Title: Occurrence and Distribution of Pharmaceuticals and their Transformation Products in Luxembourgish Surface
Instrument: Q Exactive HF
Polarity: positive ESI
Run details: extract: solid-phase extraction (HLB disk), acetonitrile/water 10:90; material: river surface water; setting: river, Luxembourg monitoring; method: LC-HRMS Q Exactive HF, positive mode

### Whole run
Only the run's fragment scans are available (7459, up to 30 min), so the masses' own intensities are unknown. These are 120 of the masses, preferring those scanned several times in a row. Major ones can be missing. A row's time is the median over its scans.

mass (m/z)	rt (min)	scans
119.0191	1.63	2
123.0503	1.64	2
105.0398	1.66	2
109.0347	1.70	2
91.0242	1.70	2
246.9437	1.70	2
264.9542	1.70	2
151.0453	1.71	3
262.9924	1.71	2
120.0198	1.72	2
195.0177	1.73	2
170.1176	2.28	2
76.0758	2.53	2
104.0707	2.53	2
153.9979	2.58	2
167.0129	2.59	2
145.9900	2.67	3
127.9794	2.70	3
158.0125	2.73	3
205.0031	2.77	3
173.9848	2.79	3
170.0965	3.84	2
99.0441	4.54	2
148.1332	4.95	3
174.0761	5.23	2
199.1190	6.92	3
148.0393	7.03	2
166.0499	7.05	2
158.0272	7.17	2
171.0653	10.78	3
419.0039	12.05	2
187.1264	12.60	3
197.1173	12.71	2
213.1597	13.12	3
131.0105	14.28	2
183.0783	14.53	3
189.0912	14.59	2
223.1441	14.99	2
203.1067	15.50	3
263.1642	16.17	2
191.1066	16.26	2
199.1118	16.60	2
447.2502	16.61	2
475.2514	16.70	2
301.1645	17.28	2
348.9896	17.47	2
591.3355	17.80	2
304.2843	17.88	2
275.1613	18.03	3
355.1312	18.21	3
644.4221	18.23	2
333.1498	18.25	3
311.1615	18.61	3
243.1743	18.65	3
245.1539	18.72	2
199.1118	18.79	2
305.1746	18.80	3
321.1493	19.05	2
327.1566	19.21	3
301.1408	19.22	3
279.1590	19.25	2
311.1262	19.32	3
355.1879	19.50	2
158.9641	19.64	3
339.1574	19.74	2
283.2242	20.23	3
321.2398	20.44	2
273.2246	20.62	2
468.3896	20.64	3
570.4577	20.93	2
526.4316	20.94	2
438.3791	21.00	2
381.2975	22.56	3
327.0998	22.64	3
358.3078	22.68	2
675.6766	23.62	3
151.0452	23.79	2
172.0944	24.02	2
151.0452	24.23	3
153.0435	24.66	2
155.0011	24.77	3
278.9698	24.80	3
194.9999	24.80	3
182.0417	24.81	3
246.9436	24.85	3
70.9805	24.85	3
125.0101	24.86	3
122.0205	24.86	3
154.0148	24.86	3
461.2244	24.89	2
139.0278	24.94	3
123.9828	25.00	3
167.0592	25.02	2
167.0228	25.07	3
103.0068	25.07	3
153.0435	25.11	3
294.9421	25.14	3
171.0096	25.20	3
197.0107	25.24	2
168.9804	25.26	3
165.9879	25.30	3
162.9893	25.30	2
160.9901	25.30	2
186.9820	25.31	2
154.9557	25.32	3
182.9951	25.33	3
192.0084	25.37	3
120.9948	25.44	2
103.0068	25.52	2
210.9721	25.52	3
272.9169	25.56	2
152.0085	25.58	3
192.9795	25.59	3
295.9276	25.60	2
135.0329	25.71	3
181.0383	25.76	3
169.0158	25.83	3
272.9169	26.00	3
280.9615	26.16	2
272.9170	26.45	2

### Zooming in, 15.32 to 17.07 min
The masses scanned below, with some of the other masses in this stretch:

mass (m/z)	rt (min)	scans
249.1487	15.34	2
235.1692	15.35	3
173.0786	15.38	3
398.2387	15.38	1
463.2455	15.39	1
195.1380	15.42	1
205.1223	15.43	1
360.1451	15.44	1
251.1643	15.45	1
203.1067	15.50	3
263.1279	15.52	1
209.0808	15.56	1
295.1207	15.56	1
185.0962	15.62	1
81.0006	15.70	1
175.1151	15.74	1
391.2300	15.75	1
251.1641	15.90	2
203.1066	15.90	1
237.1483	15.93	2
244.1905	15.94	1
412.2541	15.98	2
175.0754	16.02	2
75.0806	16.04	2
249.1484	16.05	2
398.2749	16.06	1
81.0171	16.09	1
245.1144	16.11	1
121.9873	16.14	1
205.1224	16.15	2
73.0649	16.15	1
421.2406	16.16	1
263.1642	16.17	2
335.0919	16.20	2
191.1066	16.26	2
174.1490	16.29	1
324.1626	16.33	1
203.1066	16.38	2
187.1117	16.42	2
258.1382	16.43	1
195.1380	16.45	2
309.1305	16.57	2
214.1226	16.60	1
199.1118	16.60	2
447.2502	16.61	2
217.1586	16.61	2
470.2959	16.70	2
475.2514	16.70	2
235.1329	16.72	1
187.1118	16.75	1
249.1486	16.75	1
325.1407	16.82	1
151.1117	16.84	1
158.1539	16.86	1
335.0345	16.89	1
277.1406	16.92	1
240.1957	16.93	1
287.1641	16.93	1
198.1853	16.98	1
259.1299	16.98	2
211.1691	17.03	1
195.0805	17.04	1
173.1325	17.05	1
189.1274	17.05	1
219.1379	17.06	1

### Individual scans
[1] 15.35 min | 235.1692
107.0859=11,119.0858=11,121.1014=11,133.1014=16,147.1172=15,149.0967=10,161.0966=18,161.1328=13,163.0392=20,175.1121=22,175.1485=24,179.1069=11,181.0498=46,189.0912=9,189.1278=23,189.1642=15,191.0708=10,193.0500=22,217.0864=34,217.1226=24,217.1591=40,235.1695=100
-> Ion formula C15H23O2+; adduct and structure open.
Peaks:
- 107.0859 C8H11+ loss of C7H12O2
- 119.0858 C9H11+ loss of C6H12O2
- 121.1014 C9H13+ loss of C6H10O2
- 133.1014 C10H13+ loss of C5H10O2
- 147.1172 C11H15+ loss of C4H8O2
- 149.0967 C10H13O+ loss of C5H10O
- 161.0966 C11H13O+ loss of C4H10O
- 161.1328 C12H17+ loss of C3H6O2
- 175.1121 C12H15O+ loss of C3H8O
- 175.1485 C13H19+ loss of C2H4O2
- 179.1069 C11H15O2+ loss of C4H8
- 189.1278 C13H17O+ loss of C2H6O
- 189.1642 C14H21+ loss of CH2O2
- 217.1591 C15H21O+ loss of H2O
- 235.1695 C15H23O2+ (precursor)

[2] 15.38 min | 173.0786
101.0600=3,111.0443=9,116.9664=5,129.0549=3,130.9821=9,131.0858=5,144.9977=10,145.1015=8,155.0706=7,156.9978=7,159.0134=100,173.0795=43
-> Tentative composition C6H14NaO4+. Another ion of the same compound would help confirm this.

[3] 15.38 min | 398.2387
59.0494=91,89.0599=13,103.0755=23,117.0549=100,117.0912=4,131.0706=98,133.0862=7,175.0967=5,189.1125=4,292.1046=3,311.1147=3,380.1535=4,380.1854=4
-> Likely formula C17H32O9 ([M+NH4]+, ion C17H36NO9+).
Peaks:
- 59.0494 C3H7O+
- 89.0599 C4H9O2+
- 103.0755 C5H11O2+
- 117.0549 C5H9O3+
- 117.0912 C6H13O2+
- 131.0706 C6H11O3+
- 133.0862 C6H13O3+
- 175.0967 C8H15O4+

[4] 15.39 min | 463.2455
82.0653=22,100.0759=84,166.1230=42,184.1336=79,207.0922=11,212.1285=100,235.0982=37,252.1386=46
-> Tentative composition C25H31N6O3+. A better scan would help confirm this.
Peaks:
- 82.0653 C5H8N+
- 100.0759 C5H10NO+
- 166.1230 C10H16NO+
- 184.1336 C10H18NO2+
- 207.0922 C14H11N2+
- 212.1285 C11H18NO3+
- 235.0982 C14H11N4+
- 252.1386 C17H18NO+

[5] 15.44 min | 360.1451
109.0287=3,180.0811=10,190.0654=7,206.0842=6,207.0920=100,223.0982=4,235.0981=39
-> Likely formula C20H17N5O2 ([M+H]+, ion C20H18N5O2+).
Peaks:
- 180.0811 C13H10N+ loss of C7H8N4O2
- 190.0654 C14H8N+ loss of C6H10N4O2
- 207.0920 C14H11N2+ loss of C6H7N3O2
- 235.0981 C14H11N4+ loss of C6H7NO2

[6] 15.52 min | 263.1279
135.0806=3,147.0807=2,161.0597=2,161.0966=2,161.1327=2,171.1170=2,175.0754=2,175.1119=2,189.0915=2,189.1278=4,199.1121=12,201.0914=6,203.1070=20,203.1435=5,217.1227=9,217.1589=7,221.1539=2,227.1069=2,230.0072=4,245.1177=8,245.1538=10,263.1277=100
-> Ion formula C15H19O4+; adduct and structure open.
Peaks:
- 135.0806 C9H11O+ loss of C6H8O3
- 147.0807 C10H11O+ loss of C5H8O3
- 161.0597 C10H9O2+ loss of C5H10O2
- 161.0966 C11H13O+ loss of C4H6O3
- 161.1327 C12H17+ loss of C3H2O4
- 171.1170 C13H15+ loss of C2H4O4
- 175.0754 C11H11O2+ loss of C4H8O2
- 175.1119 C12H15O+ loss of C3H4O3
- 189.0915 C12H13O2+ loss of C3H6O2
- 189.1278 C13H17O+ loss of C2H2O3
- 199.1121 C14H15O+ loss of CH2O2 + H2O
- 201.0914 C13H13O2+ loss of C2H6O2
- 203.1070 C13H15O2+ loss of C2H4O2
- 217.1227 C14H17O2+ loss of CH2O2
- 227.1069 C15H15O2+ loss of 2 H2O
- 245.1177 C15H17O3+ loss of H2O
- 263.1277 C15H19O4+ (precursor)

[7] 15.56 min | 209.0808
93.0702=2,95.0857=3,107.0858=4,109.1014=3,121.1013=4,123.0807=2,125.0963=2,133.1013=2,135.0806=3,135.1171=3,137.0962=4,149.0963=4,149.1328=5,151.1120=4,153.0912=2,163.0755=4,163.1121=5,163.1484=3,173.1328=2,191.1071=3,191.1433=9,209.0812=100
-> Ion formula C11H13O4+; adduct and structure open.
Possible structures (probability):
- Genipin, COC(=O)C1=COC(O)C2C(CO)=CCC12 as [M+H-H2O]+ (10%)
- 8,13-dioxatetracyclo[4.3.3.12,5.01,6]tridecane-7,9-dione, O=C1OC(=O)C23CCCC12C1CCC3O1 as [M+H]+ (6%)
- something else (84%)
Peaks:
- 93.0702 C7H9+ loss of C4H4O4
- 95.0857 C7H11+ loss of C4H2O4
- 107.0858 C8H11+ loss of C3H2O4
- 109.1014 C8H13+ loss of C3O4
- 121.1013 C9H13+ loss of C2O4
- 123.0807 C8H11O+ loss of C3H2O3
- 125.0963 C8H13O+ loss of C3O3
- 135.0806 C9H11O+ loss of C2H2O3
- 137.0962 C9H13O+ loss of C2O3
- 153.0912 C9H13O2+ loss of C2O2
- 163.0755 C10H11O2+ loss of CH2O2
- 209.0812 C11H13O4+ (precursor)

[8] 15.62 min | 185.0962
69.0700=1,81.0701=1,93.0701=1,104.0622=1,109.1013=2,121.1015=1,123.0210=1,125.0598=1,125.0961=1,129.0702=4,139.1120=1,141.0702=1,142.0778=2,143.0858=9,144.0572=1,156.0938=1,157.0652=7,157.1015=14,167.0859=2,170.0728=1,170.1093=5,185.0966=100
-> Ion formula C13H13O+; adduct and structure open.
Peaks:
- 69.0700 C5H9+ loss of C8H4O
- 81.0701 C6H9+ loss of C7H4O
- 93.0701 C7H9+ loss of C6H4O
- 129.0702 C10H9+ loss of C3H4O
- 141.0702 C11H9+ loss of C2H4O
- 142.0778 C11H10+•
- 143.0858 C11H11+ loss of C2H2O
- 157.0652 C11H9O+ loss of C2H4
- 157.1015 C12H13+ loss of CO
- 167.0859 C13H11+ loss of H2O
- 185.0966 C13H13O+ (precursor)

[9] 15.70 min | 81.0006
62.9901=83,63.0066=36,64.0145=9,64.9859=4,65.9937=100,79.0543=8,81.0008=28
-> Likely formula CH4O2S ([M+H]+, ion CH5O2S+).

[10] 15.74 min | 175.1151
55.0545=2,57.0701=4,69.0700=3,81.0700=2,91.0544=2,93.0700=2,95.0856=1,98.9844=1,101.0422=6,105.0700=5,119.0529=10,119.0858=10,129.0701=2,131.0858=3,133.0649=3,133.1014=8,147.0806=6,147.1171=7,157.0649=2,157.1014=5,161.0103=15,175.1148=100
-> Tentative composition C9H19OS+. This spectrum alone may not be enough to confirm it.

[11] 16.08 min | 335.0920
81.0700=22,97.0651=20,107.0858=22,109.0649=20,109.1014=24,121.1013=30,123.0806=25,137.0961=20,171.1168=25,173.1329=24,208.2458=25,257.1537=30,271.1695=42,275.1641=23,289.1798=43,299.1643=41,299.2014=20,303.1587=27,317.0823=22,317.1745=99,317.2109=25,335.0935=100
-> Tentative composition C20H15O5+. This spectrum alone may not be enough to confirm it.

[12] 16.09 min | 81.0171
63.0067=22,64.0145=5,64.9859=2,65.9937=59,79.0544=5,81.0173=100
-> Mass differences fit H2O to 63.0067.

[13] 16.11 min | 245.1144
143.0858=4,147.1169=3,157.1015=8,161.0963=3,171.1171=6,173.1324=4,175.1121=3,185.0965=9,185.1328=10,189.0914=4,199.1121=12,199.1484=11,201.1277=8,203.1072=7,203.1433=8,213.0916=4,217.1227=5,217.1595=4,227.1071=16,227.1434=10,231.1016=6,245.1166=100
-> Ion formula C13H18NaO3+; adduct and structure open. Another ion of the same compound would help confirm this.

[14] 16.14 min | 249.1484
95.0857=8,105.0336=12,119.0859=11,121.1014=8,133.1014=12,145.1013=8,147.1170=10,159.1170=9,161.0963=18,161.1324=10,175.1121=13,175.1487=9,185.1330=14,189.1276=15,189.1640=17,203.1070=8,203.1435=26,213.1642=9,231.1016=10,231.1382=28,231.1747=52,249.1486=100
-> Likely formula C15H20O3 ([M+H]+, ion C15H21O3+).
Peaks:
- 95.0857 C7H11+ loss of C8H10O3
- 105.0336 C7H5O+ loss of C8H16O2
- 119.0859 C9H11+ loss of C6H10O3
- 121.1014 C9H13+ loss of C6H8O3
- 133.1014 C10H13+ loss of C5H8O3
- 145.1013 C11H13+ loss of C4H8O3
- 147.1170 C11H15+ loss of C4H6O3
- 159.1170 C12H15+ loss of C3H6O3
- 161.0963 C11H13O+ loss of C4H8O2
- 161.1324 C12H17+ loss of C3H4O3
- 175.1121 C12H15O+ loss of C3H6O2
- 175.1487 C13H19+ loss of C2H2O3
- 185.1330 C14H17+ loss of CH2O2 + H2O
- 189.1276 C13H17O+ loss of C2H4O2
- 203.1070 C13H15O2+ loss of C2H6O
- 203.1435 C14H19O+ loss of CH2O2
- 231.1382 C15H19O2+ loss of H2O
- 249.1486 C15H21O3+ (precursor)

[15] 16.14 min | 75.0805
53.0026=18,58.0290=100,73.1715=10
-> Likely formula C4H10O ([M+H]+, ion C4H11O+).

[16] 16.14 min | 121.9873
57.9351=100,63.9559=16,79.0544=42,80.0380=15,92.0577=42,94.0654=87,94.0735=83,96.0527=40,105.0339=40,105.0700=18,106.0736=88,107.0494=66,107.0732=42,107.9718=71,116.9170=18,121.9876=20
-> No annotation.

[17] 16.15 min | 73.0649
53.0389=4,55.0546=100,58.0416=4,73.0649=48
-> Likely formula C4H8O ([M+H]+, ion C4H9O+).
Possible structures for C4H8O [M+H]+ (probability):
- Butanone, CCC(C)=O (47%)
- 2-methylpropanal, CC(C)C=O (11%)
- something else (42%)
Peaks:
- 55.0546 C4H7+ loss of H2O
- 73.0649 C4H9O+ (precursor)

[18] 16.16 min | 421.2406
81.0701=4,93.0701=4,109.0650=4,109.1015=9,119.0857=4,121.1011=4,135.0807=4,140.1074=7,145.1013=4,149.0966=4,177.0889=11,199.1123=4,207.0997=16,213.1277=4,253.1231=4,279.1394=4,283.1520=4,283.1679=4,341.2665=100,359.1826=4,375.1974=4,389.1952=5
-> Ion formula C16H33N6O7+; adduct and structure open. A better scan would help confirm this.

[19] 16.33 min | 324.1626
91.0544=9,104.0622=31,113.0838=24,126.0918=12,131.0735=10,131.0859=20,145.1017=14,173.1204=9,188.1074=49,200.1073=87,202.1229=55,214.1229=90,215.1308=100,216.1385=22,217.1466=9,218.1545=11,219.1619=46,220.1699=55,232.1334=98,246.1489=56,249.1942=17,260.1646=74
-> Tentative composition C17H26NO3S+.
Peaks:
- 91.0544 C7H7+
- 104.0622 C8H8+•
- 126.0918 C7H12NO+ loss of C10H14O2S
- 131.0735 C9H9N+•
- 131.0859 C10H11+ loss of C7H15NO3S
- 145.1017 C11H13+ loss of C6H13NO3S
- 188.1074 C12H14NO+ loss of C5H12O2S
- 200.1073 C13H14NO+
- 202.1229 C13H16NO+ loss of C4H10O2S
- 214.1229 C14H16NO+
- 215.1308 C14H17NO+•
- 216.1385 C14H18NO+ loss of C3H8O2S
- 218.1545 C14H20NO+ loss of C3H6O2S
- 219.1619 C14H21NO+•
- 220.1699 C14H22NO+ loss of C3H4O2S
- 232.1334 C14H18NO2+ loss of C3H8OS
- 246.1489 C15H20NO2+ loss of C2H6OS
- 260.1646 C16H22NO2+ loss of CH4OS

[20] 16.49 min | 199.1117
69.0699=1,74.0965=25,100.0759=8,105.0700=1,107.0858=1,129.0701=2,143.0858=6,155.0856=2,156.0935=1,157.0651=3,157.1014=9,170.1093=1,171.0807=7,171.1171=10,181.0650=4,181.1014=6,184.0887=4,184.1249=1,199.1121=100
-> Ion formula C14H15O+; adduct and structure open.
Peaks:
- 69.0699 C5H9+ loss of C9H6O
- 129.0701 C10H9+ loss of C4H6O
- 143.0858 C11H11+ loss of C3H4O
- 155.0856 C12H11+ loss of C2H4O
- 157.0651 C11H9O+ loss of C3H6
- 157.1014 C12H13+ loss of C2H2O
- 171.0807 C12H11O+ loss of C2H4
- 171.1171 C13H15+ loss of CO
- 181.1014 C14H13+ loss of H2O
- 184.0887 C13H12O+•
- 199.1121 C14H15O+ (precursor)

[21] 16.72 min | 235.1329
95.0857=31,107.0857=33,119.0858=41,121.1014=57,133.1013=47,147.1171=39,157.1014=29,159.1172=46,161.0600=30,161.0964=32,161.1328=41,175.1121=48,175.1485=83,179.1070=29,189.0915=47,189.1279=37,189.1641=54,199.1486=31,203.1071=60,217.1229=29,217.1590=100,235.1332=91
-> Mass differences fit CH4O to 203.1071, C2H6O to 189.0915, C2H4O2 to 175.1121, C2H2O3 to 161.1328. Fragments with one fitting formula: 161.1328 C12H17+, 159.1172 C12H15+, 157.1014 C12H13+, 147.1171 C11H15+, 133.1013 C10H13+, 121.1014 C9H13+, 119.0858 C9H11+, 107.0857 C8H11+, 95.0857 C7H11+.

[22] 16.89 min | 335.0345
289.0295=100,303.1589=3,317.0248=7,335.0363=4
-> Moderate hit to Lormetazepam, CN1C(=O)C(O)N=C(c2ccccc2Cl)c2cc(Cl)ccc21; C16H12Cl2N2O2 as [M+H]+. The formula is firmer than the structure.
Peaks:
- 289.0295 C15H11Cl2N2+ loss of CH2O2
- 317.0248 C16H11Cl2N2O+ loss of H2O
- 335.0363 C16H13Cl2N2O2+ (precursor)

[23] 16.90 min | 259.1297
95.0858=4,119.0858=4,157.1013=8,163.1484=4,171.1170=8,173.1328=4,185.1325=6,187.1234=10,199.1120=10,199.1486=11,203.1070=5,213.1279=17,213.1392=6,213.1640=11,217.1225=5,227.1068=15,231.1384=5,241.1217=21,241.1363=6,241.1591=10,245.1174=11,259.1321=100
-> Ion formula C14H20NaO3+; adduct and structure open. Another ion of the same compound would help confirm this.

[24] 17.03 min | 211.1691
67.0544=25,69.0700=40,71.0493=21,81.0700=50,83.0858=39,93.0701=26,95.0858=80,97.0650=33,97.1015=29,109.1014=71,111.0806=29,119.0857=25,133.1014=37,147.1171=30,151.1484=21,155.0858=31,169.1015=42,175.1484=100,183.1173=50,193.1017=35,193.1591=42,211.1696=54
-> Likely formula C13H22O2 ([M+H]+, ion C13H23O2+).
Peaks:
- 67.0544 C5H7+ loss of C8H16O2
- 69.0700 C5H9+ loss of C8H14O2
- 71.0493 C4H7O+ loss of C9H16O
- 81.0700 C6H9+ loss of C7H14O2
- 83.0858 C6H11+ loss of C7H12O2
- 93.0701 C7H9+ loss of C6H14O2
- 95.0858 C7H11+ loss of C6H12O2
- 97.0650 C6H9O+ loss of C7H14O
- 97.1015 C7H13+ loss of C6H10O2
- 109.1014 C8H13+ loss of C5H10O2
- 111.0806 C7H11O+ loss of C6H12O
- 133.1014 C10H13+
- 147.1171 C11H15+
- 151.1484 C11H19+ loss of C2H4O2
- 175.1484 C13H19+ loss of 2 H2O
- 193.1591 C13H21O+ loss of H2O
- 211.1696 C13H23O2+ (precursor)

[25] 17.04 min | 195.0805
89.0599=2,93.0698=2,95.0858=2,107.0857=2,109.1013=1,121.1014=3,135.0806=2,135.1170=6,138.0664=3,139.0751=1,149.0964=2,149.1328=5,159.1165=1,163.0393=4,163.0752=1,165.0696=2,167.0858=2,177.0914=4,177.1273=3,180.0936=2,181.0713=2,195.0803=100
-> Tentative composition C14H11O+. This spectrum alone may not be enough to confirm it.

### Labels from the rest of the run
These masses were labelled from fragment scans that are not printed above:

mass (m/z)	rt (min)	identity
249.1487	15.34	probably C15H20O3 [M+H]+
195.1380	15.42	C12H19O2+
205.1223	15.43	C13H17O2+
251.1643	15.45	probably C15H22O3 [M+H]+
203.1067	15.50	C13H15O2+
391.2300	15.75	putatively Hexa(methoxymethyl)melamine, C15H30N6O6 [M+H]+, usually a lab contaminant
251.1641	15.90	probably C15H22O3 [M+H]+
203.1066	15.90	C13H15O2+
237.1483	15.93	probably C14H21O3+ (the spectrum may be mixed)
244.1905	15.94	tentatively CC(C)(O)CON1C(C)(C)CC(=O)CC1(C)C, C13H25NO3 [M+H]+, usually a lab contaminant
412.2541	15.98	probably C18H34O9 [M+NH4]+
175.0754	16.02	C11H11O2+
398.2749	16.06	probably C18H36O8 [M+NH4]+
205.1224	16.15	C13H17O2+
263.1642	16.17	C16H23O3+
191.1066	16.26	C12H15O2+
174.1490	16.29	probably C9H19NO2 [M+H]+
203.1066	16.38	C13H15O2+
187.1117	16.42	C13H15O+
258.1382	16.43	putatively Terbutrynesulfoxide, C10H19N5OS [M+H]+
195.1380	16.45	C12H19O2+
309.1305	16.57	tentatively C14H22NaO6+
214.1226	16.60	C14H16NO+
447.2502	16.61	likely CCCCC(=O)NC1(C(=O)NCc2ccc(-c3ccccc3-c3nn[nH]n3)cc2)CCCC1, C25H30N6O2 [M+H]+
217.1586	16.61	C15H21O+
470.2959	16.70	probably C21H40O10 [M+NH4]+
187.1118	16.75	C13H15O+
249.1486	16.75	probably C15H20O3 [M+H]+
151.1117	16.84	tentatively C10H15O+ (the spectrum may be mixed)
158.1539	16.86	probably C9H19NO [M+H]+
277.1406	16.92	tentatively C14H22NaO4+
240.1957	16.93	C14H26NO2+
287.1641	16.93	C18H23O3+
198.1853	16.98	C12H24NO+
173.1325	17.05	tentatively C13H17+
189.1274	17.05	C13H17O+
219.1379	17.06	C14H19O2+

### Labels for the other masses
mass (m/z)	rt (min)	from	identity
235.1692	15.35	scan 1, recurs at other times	C15H23O2+ (perhaps background, or a peak's tail)
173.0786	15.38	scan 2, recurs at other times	tentatively C6H14NaO4+ (perhaps background, or a peak's tail)
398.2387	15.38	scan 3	probably C17H32O9 [M+NH4]+
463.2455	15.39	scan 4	tentatively C25H31N6O3+
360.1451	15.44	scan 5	probably C20H17N5O2 [M+H]+
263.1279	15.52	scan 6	C15H19O4+
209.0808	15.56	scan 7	C11H13O4+
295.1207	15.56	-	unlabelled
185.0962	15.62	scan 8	C13H13O+
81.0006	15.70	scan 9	probably CH4O2S [M+H]+
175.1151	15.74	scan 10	tentatively C9H19OS+
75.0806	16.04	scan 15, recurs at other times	probably C4H10O [M+H]+ (perhaps background, or a peak's tail)
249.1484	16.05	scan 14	probably C15H20O3 [M+H]+
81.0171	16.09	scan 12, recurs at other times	unlabelled (perhaps background, or a peak's tail)
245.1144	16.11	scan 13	probably C13H18NaO3+
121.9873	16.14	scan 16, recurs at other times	unlabelled (perhaps background, or a peak's tail)
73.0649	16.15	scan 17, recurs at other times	probably C4H8O [M+H]+ (perhaps background, or a peak's tail)
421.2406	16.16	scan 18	probably C16H33N6O7+
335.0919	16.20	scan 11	tentatively C20H15O5+
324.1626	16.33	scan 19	tentatively C17H26NO3S+
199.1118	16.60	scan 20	C14H15O+
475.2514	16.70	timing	probably [M+Na]+ of the molecule that gives 470.2959 (C21H40O10)
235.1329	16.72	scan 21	unlabelled
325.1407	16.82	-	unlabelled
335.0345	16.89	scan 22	tentatively Lormetazepam or an isomer, C16H12Cl2N2O2 [M+H]+
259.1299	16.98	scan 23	probably C14H20NaO3+
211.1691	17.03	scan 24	probably C13H22O2 [M+H]+
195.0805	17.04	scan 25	tentatively C14H11O+

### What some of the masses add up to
- At 16.70 min, 2 masses probably come from one molecule, C21H40O10: 470.2959 [M+NH4]+ and 475.2514 [M+Na]+.